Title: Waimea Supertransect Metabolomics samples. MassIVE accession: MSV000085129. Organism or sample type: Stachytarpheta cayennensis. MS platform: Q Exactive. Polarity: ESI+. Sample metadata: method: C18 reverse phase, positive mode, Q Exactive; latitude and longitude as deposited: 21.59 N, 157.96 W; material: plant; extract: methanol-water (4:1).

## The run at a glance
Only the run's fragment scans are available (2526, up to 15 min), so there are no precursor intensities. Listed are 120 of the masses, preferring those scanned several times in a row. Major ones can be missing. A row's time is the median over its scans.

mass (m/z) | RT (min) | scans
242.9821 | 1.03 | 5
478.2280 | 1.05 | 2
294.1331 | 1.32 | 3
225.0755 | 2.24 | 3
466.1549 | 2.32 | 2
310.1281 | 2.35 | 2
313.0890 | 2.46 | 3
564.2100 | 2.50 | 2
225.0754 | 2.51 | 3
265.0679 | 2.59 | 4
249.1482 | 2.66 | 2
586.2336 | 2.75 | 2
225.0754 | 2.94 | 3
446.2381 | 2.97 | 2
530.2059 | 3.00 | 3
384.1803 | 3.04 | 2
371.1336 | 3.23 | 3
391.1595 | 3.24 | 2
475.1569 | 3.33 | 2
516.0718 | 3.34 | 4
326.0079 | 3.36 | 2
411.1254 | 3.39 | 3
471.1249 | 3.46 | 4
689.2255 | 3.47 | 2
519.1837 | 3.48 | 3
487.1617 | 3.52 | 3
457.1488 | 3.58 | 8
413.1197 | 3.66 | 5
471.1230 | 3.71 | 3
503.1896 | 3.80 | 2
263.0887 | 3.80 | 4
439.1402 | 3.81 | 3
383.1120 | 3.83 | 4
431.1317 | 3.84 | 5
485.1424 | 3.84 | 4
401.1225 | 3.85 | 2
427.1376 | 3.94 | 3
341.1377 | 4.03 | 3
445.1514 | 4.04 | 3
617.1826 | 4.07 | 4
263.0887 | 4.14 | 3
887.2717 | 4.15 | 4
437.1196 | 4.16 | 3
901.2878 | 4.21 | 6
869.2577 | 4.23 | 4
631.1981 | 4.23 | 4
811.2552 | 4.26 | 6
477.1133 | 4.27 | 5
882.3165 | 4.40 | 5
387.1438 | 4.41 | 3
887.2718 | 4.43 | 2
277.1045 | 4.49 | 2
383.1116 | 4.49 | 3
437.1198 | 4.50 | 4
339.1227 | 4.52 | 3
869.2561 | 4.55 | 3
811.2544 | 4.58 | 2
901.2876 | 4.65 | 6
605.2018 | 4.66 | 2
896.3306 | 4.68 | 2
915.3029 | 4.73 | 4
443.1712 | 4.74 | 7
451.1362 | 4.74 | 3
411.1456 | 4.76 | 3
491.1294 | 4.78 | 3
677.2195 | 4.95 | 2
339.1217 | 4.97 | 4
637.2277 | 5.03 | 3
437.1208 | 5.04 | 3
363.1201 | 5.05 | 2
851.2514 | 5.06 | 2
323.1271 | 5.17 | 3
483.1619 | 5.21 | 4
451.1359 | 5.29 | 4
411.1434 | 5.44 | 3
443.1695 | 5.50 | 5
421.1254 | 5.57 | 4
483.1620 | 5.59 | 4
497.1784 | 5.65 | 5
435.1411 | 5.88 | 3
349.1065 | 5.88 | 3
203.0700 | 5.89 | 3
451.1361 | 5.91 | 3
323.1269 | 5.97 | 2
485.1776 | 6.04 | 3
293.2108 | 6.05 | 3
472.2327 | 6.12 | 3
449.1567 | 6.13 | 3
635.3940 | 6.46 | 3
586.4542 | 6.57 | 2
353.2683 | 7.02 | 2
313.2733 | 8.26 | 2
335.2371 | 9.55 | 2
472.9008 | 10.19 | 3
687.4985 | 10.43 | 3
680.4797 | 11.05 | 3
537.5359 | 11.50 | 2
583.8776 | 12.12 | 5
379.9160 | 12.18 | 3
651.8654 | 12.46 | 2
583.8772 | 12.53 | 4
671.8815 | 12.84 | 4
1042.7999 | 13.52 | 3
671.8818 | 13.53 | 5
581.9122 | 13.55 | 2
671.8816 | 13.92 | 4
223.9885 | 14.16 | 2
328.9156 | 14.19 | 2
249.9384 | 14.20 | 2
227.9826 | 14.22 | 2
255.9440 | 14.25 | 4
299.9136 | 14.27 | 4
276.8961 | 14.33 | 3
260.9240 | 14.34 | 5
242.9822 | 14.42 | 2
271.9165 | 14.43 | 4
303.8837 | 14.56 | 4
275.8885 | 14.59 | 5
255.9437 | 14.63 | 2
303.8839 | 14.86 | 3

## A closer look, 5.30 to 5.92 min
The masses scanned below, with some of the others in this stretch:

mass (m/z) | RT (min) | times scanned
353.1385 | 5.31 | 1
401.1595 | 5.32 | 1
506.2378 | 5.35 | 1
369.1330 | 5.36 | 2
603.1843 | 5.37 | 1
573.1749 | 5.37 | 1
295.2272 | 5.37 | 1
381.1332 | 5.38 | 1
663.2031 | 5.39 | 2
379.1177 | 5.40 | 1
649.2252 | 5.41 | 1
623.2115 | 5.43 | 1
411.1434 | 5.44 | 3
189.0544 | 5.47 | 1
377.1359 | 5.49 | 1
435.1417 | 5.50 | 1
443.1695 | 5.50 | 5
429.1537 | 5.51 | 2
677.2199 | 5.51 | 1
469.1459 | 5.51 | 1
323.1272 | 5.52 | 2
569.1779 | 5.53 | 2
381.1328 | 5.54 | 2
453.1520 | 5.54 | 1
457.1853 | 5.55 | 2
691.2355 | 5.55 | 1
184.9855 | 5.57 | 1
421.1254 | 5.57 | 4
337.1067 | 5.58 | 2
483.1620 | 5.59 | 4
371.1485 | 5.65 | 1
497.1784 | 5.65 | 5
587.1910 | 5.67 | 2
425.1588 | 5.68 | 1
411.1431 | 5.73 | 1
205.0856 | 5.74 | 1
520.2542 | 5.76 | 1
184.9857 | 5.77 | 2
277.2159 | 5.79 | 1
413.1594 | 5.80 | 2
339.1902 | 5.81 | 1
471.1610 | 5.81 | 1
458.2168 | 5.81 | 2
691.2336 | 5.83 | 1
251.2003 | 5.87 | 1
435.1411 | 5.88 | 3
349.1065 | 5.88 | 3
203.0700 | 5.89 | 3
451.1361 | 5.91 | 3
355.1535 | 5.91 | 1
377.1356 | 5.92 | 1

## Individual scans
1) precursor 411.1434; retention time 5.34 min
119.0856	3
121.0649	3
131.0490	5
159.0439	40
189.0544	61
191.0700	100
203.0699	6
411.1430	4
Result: The ion is C23H23O7+. Another ion of the same compound would help confirm this. (p = 0.91).
Peak assignments: 131.0490 C9H7O+ | 159.0439 C10H7O2+ | 189.0544 C11H9O3+ | 191.0700 C11H11O3+ | 203.0699 C12H11O3+ | 411.1430 precursor

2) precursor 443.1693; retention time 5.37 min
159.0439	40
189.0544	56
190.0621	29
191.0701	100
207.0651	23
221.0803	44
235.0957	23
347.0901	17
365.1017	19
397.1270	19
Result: Likely formula C24H26O8 ([M+H]+, ion C24H27O8+). (p = 0.79).
Peak assignments: 159.0439 C10H7O2+ | 189.0544 C11H9O3+ | 190.0621 C11H10O3+• | 191.0701 C11H11O3+ | 207.0651 C11H11O4+ | 221.0803 C12H13O4+ | 365.1017 C21H17O6+

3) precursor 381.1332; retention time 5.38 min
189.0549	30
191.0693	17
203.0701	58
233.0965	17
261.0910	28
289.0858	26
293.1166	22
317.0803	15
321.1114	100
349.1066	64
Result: The ion is C22H21O6+. (p = 0.99).
Peak assignments: 189.0549 C11H9O3+ | 203.0701 C12H11O3+ | 233.0965 C17H13O+ | 261.0910 C18H13O2+ | 289.0858 C19H13O3+ (C3H8O3 lost) | 293.1166 C19H17O3+ (C3H4O3 lost) | 317.0803 C20H13O4+ | 349.1066 C21H17O5+ (CH4O lost)

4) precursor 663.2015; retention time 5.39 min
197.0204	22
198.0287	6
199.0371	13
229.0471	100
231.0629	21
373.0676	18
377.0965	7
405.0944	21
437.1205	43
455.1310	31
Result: Likely formula C33H36O13 ([M+Na]+, ion C33H36NaO13+). (p = 0.75).
Peak assignments: 197.0204 C10H6NaO3+ | 199.0371 C10H8NaO3+ | 229.0471 C11H10NaO4+ | 231.0629 C11H12NaO4+ | 373.0676 C20H14NaO6+ | 405.0944 C21H18NaO7+ | 437.1205 C22H22NaO8+ | 455.1310 C22H24NaO9+

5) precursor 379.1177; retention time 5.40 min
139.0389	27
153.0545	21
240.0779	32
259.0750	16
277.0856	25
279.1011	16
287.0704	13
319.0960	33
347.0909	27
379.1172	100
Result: The ion is C22H19O6+. (p = 0.92).
Peak assignments: 139.0389 C7H7O3+ | 153.0545 C8H9O3+ | 240.0779 C15H12O3+• | 259.0750 C18H11O2+ | 277.0856 C18H13O3+ | 279.1011 C18H15O3+ | 287.0704 C19H11O3+ (C3H8O3 lost) | 319.0960 C20H15O4+ (C2H4O2 lost) | 347.0909 C21H15O5+ (CH4O lost) | 379.1172 precursor

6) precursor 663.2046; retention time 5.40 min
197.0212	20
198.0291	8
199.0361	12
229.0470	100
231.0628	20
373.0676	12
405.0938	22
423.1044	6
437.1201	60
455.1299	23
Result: Likely formula C33H36O13 ([M+Na]+, ion C33H36NaO13+). (p = 0.75).
Peak assignments: 197.0212 C10H6NaO3+ | 199.0361 C10H8NaO3+ | 229.0470 C11H10NaO4+ | 231.0628 C11H12NaO4+ | 373.0676 C20H14NaO6+ | 405.0938 C21H18NaO7+ | 423.1044 C21H20NaO8+ | 437.1201 C22H22NaO8+

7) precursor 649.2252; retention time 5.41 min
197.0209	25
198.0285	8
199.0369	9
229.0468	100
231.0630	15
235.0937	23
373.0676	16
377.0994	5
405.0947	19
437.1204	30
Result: Tentative formulas, best first: C33H38NaO12+ 0.62. Top candidate: [M+Na]+ of C33H38O12. Under C33H38NaO12+: assigned product ions: 437.1204 C22H22NaO8+, 405.0947 C21H18NaO7+, 377.0994 C20H18NaO6+, 373.0676 C20H14NaO6+, 235.0937 C11H16NaO4+, 231.0630 C11H12NaO4+, 229.0468 C11H10NaO4+, 199.0369 C10H8NaO3+, 197.0209 C10H6NaO3+.

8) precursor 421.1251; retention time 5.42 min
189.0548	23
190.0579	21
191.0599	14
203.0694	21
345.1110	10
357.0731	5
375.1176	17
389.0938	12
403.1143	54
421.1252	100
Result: Best ion formula, uncertain: C22H22NaO7+. This scan alone may not settle the call.

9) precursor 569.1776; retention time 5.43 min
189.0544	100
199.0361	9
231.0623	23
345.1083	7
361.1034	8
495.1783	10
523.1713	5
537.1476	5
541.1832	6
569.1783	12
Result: Precursor loses C2H2O3 to 495.1783.

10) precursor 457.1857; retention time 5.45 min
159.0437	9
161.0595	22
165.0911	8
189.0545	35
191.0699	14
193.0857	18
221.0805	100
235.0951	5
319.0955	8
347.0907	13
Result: Best ion formula, uncertain: C25H29O8+. (p = 0.53).
Peak assignments: 159.0437 C10H7O2+ | 161.0595 C10H9O2+ | 165.0911 C10H13O2+ | 189.0545 C11H9O3+ | 191.0699 C11H11O3+ | 193.0857 C11H13O3+ | 221.0805 C12H13O4+

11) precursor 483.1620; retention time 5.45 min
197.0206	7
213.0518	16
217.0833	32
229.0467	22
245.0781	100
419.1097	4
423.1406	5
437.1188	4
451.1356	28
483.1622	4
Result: Best ion formula, uncertain: C24H28NaO9+. (p = 0.62).
Possible structures for C24H28O9 [M+Na]+ (probability): COC(=O)C=CC1=CC2C(=O)C(OC)(OC)C1C(C(=O)OC)C2c1ccc(OC)c(OC)c1: 0.36 | other: 0.64
Peak assignments: 197.0206 C10H6NaO3+ | 213.0518 C11H10NaO3+ | 217.0833 C11H14NaO3+ | 229.0467 C11H10NaO4+ | 245.0781 C12H14NaO4+ | 423.1406 C22H24NaO7+ (C2H4O2 lost) | 451.1356 C23H24NaO8+ (CH4O lost) | 483.1622 precursor

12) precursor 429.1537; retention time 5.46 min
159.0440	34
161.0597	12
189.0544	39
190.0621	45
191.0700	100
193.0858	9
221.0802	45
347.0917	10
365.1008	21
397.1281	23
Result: Likely formula C23H24O8 ([M+H]+, ion C23H25O8+). (p = 0.88).
Possible structures for C23H24O8 [M+H]+ (probability): COC(=O)C=Cc1ccc(OCOc2ccc(C=CC(=O)OC)cc2OC)c(OC)c1: 0.18 | COC(=O)C=Cc1cc(OC)c2c(c1)C(C(=O)OC)C(c1ccc(OC)c(OC)c1)O2: 0.07 | other: 0.75
Peak assignments: 159.0440 C10H7O2+ | 161.0597 C10H9O2+ | 189.0544 C11H9O3+ | 190.0621 C11H10O3+• | 191.0700 C11H11O3+ | 193.0858 C11H13O3+ | 221.0802 C12H13O4+ | 347.0917 C21H15O5+ | 397.1281 C22H21O7+ (CH4O lost)

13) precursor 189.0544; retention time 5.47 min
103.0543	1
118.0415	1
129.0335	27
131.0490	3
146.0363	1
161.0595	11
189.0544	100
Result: The ion is C11H9O3+. (p = 1.00).
Peak assignments: 129.0335 C9H5O+ (C2H4O2 lost) | 131.0490 C9H7O+ (C2H2O2 lost) | 161.0595 C10H9O2+ (CO lost) | 189.0544 precursor

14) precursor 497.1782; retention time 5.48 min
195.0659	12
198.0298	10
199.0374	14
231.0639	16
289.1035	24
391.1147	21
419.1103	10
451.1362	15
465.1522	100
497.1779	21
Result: Precursor loses CH4O to 465.1522, C2H6O to 451.1362.

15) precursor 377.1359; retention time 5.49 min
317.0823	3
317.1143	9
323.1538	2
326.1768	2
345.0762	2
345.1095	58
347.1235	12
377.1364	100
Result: Best ion formula, uncertain: C21H22NaO5+. (p = 0.81).
Peak assignments: 317.1143 C19H18NaO3+ (C2H4O2 lost) | 345.1095 C20H18NaO4+ (CH4O lost) | 377.1364 precursor

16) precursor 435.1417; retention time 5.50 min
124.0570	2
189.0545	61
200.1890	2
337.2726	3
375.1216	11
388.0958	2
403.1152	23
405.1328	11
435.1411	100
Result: Likely formula C23H24O7 ([M+Na]+, ion C23H24NaO7+). This scan alone may not settle the call. (p = 0.87).
Peak assignments: 189.0545 C11H9O3+ | 375.1216 C21H20NaO5+ (C2H4O2 lost) | 403.1152 C22H20NaO6+ (CH4O lost) | 435.1411 precursor

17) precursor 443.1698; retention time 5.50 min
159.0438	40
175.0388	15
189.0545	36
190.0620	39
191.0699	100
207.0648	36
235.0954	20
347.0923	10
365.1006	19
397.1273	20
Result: Likely formula C24H26O8 ([M+H]+, ion C24H27O8+). (p = 0.79).
Peak assignments: 159.0438 C10H7O2+ | 175.0388 C10H7O3+ | 189.0545 C11H9O3+ | 190.0620 C11H10O3+• | 191.0699 C11H11O3+ | 207.0648 C11H11O4+ | 347.0923 C21H15O5+

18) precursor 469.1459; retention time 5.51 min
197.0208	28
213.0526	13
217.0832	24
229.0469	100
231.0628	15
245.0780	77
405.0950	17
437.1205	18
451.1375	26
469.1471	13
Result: Best ion formula, uncertain: C23H26NaO9+. Another ion of the same compound would help confirm this. (p = 0.86).
Peak assignments: 197.0208 C10H6NaO3+ | 213.0526 C11H10NaO3+ | 217.0832 C11H14NaO3+ | 229.0469 C11H10NaO4+ | 231.0628 C11H12NaO4+ | 245.0780 C12H14NaO4+ | 437.1205 C22H22NaO8+ (CH4O lost) | 451.1375 C23H24NaO8+ (H2O lost) | 469.1471 precursor

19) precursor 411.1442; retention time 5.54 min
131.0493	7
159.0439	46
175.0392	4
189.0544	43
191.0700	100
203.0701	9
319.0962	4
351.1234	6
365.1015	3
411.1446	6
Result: Best ion formula, uncertain: C23H23O7+. Another ion of the same compound would help confirm this. (p = 0.51).
Peak assignments: 131.0493 C9H7O+ | 159.0439 C10H7O2+ | 189.0544 C11H9O3+ | 191.0700 C11H11O3+ | 203.0701 C12H11O3+ | 319.0962 C20H15O4+ (C3H8O3 lost) | 351.1234 C21H19O5+ (C2H4O2 lost) | 411.1446 precursor

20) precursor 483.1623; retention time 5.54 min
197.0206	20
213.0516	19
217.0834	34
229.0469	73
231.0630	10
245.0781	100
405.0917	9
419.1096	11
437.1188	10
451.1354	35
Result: Best ion formula, uncertain: C24H28NaO9+. (p = 0.62).
Possible structures for C24H28O9 [M+Na]+ (probability): COC(=O)C=CC1=CC2C(=O)C(OC)(OC)C1C(C(=O)OC)C2c1ccc(OC)c(OC)c1: 0.35 | other: 0.65
Peak assignments: 197.0206 C10H6NaO3+ | 213.0516 C11H10NaO3+ | 217.0834 C11H14NaO3+ | 229.0469 C11H10NaO4+ | 231.0630 C11H12NaO4+ | 245.0781 C12H14NaO4+

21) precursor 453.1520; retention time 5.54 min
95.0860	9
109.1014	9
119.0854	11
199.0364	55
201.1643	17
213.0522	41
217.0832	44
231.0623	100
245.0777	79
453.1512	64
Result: Best ion formula, uncertain: C23H26NaO8+. (p = 0.83).
Peak assignments: 95.0860 C7H11+ | 109.1014 C8H13+ | 119.0854 C9H11+ | 199.0364 C10H8NaO3+ | 201.1643 C15H21+ | 213.0522 C11H10NaO3+ | 217.0832 C11H14NaO3+ | 231.0623 C11H12NaO4+ | 245.0777 C12H14NaO4+ | 453.1512 precursor

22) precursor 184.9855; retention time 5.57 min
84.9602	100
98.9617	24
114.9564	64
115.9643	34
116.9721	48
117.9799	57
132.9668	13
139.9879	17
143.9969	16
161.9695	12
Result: Reads as inorganic or metal-containing ion. (p = 0.80)

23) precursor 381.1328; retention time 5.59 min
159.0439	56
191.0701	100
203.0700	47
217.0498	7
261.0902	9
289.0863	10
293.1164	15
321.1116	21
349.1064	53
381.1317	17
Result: Best ion formula, uncertain: C22H21O6+. (p = 0.73).
Peak assignments: 159.0439 C10H7O2+ | 191.0701 C11H11O3+ | 203.0700 C12H11O3+ | 217.0498 C12H9O4+ | 289.0863 C19H13O3+ (C3H8O3 lost) | 321.1116 C20H17O4+ (C2H4O2 lost) | 349.1064 C21H17O5+ (CH4O lost) | 381.1317 precursor

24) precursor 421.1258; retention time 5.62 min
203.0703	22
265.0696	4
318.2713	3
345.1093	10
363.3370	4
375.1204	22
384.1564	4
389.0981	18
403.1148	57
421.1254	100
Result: Likely formula C22H22O7 ([M+Na]+, ion C22H22NaO7+). (p = 0.87).
Peak assignments: 203.0703 C12H11O3+ | 345.1093 C20H18NaO4+ (C2H4O3 lost) | 375.1204 C21H20NaO5+ (CH2O2 lost) | 403.1148 C22H20NaO6+ (H2O lost) | 421.1254 precursor

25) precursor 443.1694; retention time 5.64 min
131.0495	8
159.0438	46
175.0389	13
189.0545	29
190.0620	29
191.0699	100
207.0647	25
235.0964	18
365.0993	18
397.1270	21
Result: Likely formula C24H26O8 ([M+H]+, ion C24H27O8+). (p = 0.79).
Peak assignments: 131.0495 C9H7O+ | 159.0438 C10H7O2+ | 175.0389 C10H7O3+ | 189.0545 C11H9O3+ | 190.0620 C11H10O3+• | 191.0699 C11H11O3+ | 207.0647 C11H11O4+ | 235.0964 C13H15O4+

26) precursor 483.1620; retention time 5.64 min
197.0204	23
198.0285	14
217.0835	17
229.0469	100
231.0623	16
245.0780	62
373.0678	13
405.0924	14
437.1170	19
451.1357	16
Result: Likely formula C24H28O9 ([M+Na]+, ion C24H28NaO9+). This scan alone may not settle the call. (p = 0.83).
Peak assignments: 197.0204 C10H6NaO3+ | 198.0285 C10H7NaO3+• | 217.0835 C11H14NaO3+ | 229.0469 C11H10NaO4+ | 231.0623 C11H12NaO4+ | 245.0780 C12H14NaO4+ | 451.1357 C23H24NaO8+ (CH4O lost)

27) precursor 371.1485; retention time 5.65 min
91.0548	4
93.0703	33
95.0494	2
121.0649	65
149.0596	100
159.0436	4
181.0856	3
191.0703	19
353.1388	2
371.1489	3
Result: The ion is C21H23O6+. (p = 0.97).
Peak assignments: 91.0548 C7H7+ | 93.0703 C7H9+ | 121.0649 C8H9O+ | 149.0596 C9H9O2+ | 159.0436 C10H7O2+ | 191.0703 C11H11O3+ | 371.1489 precursor

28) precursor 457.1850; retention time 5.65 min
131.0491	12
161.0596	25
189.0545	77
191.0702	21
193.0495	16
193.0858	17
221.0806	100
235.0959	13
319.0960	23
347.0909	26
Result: Best ion formula, uncertain: C25H29O8+. (p = 0.53).
Peak assignments: 131.0491 C9H7O+ | 161.0596 C10H9O2+ | 189.0545 C11H9O3+ | 191.0702 C11H11O3+ | 193.0495 C10H9O4+ | 193.0858 C11H13O3+ | 221.0806 C12H13O4+ | 235.0959 C13H15O4+

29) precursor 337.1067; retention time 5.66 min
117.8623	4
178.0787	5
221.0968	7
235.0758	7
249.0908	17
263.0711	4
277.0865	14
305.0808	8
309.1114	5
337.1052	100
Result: Tentative formulas, best first: C20H17O5+ 0.89. Under C20H17O5+: assigned product ions: 305.0808 C19H13O4+, 277.0865 C18H13O3+, 263.0711 C17H11O3+, 249.0908 C17H13O2+, 235.0758 C16H11O2+, 221.0968 C16H13O+. Precursor loses CO to 309.1114, CH4O to 305.0808, C2H4O2 to 277.0865.

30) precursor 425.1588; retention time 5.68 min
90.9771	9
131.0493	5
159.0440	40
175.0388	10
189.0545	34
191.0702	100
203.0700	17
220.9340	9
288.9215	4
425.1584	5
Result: Best ion formula, uncertain: C24H25O7+. (p = 0.83).
Possible structures for C24H24O7 [M+H]+ (probability): COc1ccc(C=CC(=O)C(=CO)C(=O)C=Cc2ccc(OC)c(OC)c2)cc1OC: 0.10 | COc1ccc(C=CC(=O)C(C=O)C(=O)C=Cc2ccc(OC)c(OC)c2)cc1OC: 0.03 | other: 0.87
Peak assignments: 131.0493 C9H7O+ | 159.0440 C10H7O2+ | 175.0388 C10H7O3+ | 189.0545 C11H9O3+ | 191.0702 C11H11O3+ | 203.0700 C12H11O3+ | 425.1584 precursor

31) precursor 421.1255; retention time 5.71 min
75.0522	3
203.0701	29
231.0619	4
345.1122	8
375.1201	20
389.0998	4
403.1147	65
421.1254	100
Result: Likely formula C22H22O7 ([M+Na]+, ion C22H22NaO7+). (p = 0.89).
Peak assignments: 203.0701 C12H11O3+ | 345.1122 C22H17O4+ | 375.1201 C21H20NaO5+ (CH2O2 lost) | 389.0998 C21H18NaO6+ (CH4O lost) | 403.1147 C22H20NaO6+ (H2O lost) | 421.1254 precursor

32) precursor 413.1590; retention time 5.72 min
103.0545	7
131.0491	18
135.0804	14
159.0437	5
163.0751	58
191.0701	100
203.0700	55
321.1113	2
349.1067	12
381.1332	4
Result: Best ion formula, uncertain: C23H25O7+. (p = 0.82).
Peak assignments: 103.0545 C8H7+ | 131.0491 C9H7O+ | 135.0804 C9H11O+ | 159.0437 C10H7O2+ | 163.0751 C10H11O2+ | 191.0701 C11H11O3+ | 203.0700 C12H11O3+ | 349.1067 C21H17O5+ | 381.1332 C22H21O6+ (CH4O lost)

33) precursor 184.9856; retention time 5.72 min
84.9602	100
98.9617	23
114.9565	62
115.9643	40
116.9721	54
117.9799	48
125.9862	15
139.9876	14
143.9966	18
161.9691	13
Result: Reads as inorganic or metal-containing ion. (p = 0.80)

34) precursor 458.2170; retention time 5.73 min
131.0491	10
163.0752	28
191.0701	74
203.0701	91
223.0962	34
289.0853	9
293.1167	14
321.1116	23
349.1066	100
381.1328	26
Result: Tentative formulas, best first: C25H32NO7+ 0.63. Under C25H32NO7+: fragments: 381.1328 C22H21O6+, 293.1167 C19H17O3+, 223.0962 C12H15O4+, 203.0701 C12H11O3+, 191.0701 C11H11O3+, 163.0752 C10H11O2+, 131.0491 C9H7O+.

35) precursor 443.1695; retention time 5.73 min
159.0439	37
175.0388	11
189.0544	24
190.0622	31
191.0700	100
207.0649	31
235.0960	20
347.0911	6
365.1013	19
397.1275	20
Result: Likely formula C24H26O8 ([M+H]+, ion C24H27O8+). (p = 0.79).
Peak assignments: 159.0439 C10H7O2+ | 175.0388 C10H7O3+ | 189.0544 C11H9O3+ | 190.0622 C11H10O3+• | 191.0700 C11H11O3+ | 207.0649 C11H11O4+ | 235.0960 C13H15O4+ | 347.0911 C21H15O5+ | 365.1013 C21H17O6+ | 397.1275 C22H21O7+ (C2H6O lost)

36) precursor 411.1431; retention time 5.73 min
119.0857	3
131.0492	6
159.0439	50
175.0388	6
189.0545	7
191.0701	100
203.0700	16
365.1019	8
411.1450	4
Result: Tentative formulas, best first: C15H27N2O9S+ 0.27.

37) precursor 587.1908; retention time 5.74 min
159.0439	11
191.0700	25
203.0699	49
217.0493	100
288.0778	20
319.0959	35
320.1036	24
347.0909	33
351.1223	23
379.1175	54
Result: Tentative formulas, best first: C33H31O10+ 0.90. Top candidate: [M+H]+ of C33H30O10. Under C33H31O10+: fragment formulas: 379.1175 C22H19O6+, 351.1223 C21H19O5+, 347.0909 C21H15O5+, 319.0959 C20H15O4+, 217.0493 C12H9O4+, 203.0699 C12H11O3+, 191.0700 C11H11O3+, 159.0439 C10H7O2+.

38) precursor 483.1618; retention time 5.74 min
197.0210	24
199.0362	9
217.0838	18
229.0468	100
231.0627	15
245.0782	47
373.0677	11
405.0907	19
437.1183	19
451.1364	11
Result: Likely formula C24H28O9 ([M+Na]+, ion C24H28NaO9+). This scan alone may not settle the call. (p = 0.75).
Peak assignments: 197.0210 C10H6NaO3+ | 199.0362 C10H8NaO3+ | 217.0838 C11H14NaO3+ | 229.0468 C11H10NaO4+ | 231.0627 C11H12NaO4+ | 245.0782 C12H14NaO4+ | 451.1364 C23H24NaO8+ (CH4O lost)

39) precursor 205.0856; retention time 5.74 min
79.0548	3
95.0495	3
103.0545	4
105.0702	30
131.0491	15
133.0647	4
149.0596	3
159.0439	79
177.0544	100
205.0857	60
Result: The ion is C12H13O3+. (p = 0.99).
Peak assignments: 105.0702 C8H9+ | 131.0491 C9H7O+ (C3H6O2 lost) | 159.0439 C10H7O2+ (C2H6O lost) | 177.0544 C10H9O3+ (C2H4 lost) | 205.0857 precursor

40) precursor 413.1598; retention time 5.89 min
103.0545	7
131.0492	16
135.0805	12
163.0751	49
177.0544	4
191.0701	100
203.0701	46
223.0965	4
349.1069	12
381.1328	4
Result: Best ion formula, uncertain: C23H25O7+. (p = 0.82).
Peak assignments: 103.0545 C8H7+ | 131.0492 C9H7O+ | 135.0805 C9H11O+ | 163.0751 C10H11O2+ | 191.0701 C11H11O3+ | 203.0701 C12H11O3+ | 223.0965 C12H15O4+ | 349.1069 C21H17O5+

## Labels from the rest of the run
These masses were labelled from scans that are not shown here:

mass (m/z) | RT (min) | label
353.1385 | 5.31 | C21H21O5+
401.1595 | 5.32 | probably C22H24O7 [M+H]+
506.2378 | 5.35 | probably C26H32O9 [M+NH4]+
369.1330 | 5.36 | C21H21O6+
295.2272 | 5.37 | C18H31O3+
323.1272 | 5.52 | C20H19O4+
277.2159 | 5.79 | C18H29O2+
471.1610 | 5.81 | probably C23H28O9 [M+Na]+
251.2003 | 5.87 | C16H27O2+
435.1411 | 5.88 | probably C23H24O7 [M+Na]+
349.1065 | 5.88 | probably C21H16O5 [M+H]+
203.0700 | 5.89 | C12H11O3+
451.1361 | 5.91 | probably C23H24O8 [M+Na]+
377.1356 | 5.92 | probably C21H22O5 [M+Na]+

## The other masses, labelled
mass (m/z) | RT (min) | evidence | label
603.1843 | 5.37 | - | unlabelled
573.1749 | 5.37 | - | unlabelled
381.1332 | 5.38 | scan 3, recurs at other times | C22H21O6+ (perhaps background, or a peak's tail)
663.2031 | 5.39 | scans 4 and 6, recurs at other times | probably C33H36O13 [M+Na]+ (perhaps background, or a peak's tail)
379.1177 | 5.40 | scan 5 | C22H19O6+
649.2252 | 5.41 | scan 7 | unlabelled
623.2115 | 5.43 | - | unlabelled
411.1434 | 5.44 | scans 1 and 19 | probably C23H23O7+
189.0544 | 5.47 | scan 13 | C11H9O3+
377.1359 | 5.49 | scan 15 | tentatively C21H22NaO5+
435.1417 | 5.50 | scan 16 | probably C23H24O7 [M+Na]+
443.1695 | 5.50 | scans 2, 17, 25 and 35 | probably C24H26O8 [M+H]+
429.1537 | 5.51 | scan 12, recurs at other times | probably C23H24O8 [M+H]+ (perhaps background, or a peak's tail)
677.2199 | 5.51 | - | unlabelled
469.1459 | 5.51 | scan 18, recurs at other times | tentatively C23H26NaO9+ (perhaps background, or a peak's tail)
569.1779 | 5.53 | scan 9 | unlabelled
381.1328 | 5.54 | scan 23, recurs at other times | tentatively C22H21O6+ (perhaps background, or a peak's tail)
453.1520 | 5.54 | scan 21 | tentatively C23H26NaO8+
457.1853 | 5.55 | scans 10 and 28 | tentatively C25H29O8+
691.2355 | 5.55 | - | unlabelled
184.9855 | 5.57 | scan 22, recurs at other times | probably an inorganic or metal-containing ion (perhaps background, or a peak's tail)
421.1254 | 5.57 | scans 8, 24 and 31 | probably C22H22O7 [M+Na]+
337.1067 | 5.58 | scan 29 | unlabelled
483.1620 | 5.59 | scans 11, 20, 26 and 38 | probably C24H28O9 [M+Na]+
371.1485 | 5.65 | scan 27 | C21H23O6+
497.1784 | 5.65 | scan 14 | unlabelled
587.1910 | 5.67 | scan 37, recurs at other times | unlabelled (perhaps background, or a peak's tail)
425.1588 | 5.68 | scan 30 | tentatively C24H25O7+
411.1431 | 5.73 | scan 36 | unlabelled
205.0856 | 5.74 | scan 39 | C12H13O3+
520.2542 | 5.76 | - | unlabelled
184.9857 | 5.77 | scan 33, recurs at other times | probably an inorganic or metal-containing ion (perhaps background, or a peak's tail)
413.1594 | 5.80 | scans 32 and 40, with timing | probably [M+H]+ of the molecule that gives 435.1411 (C23H24O7)
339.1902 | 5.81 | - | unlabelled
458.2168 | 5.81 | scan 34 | unlabelled
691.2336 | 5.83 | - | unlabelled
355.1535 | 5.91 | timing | probably [M+H]+ of the molecule that gives 377.1356 (C21H22O5)

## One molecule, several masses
- At 5.88 min, 2 masses probably come from one molecule, C23H24O7: 435.1411 [M+Na]+ and 413.1594 [M+H]+.
- At 5.92 min, 2 masses probably come from one molecule, C21H22O5: 377.1356 [M+Na]+ and 355.1535 [M+H]+.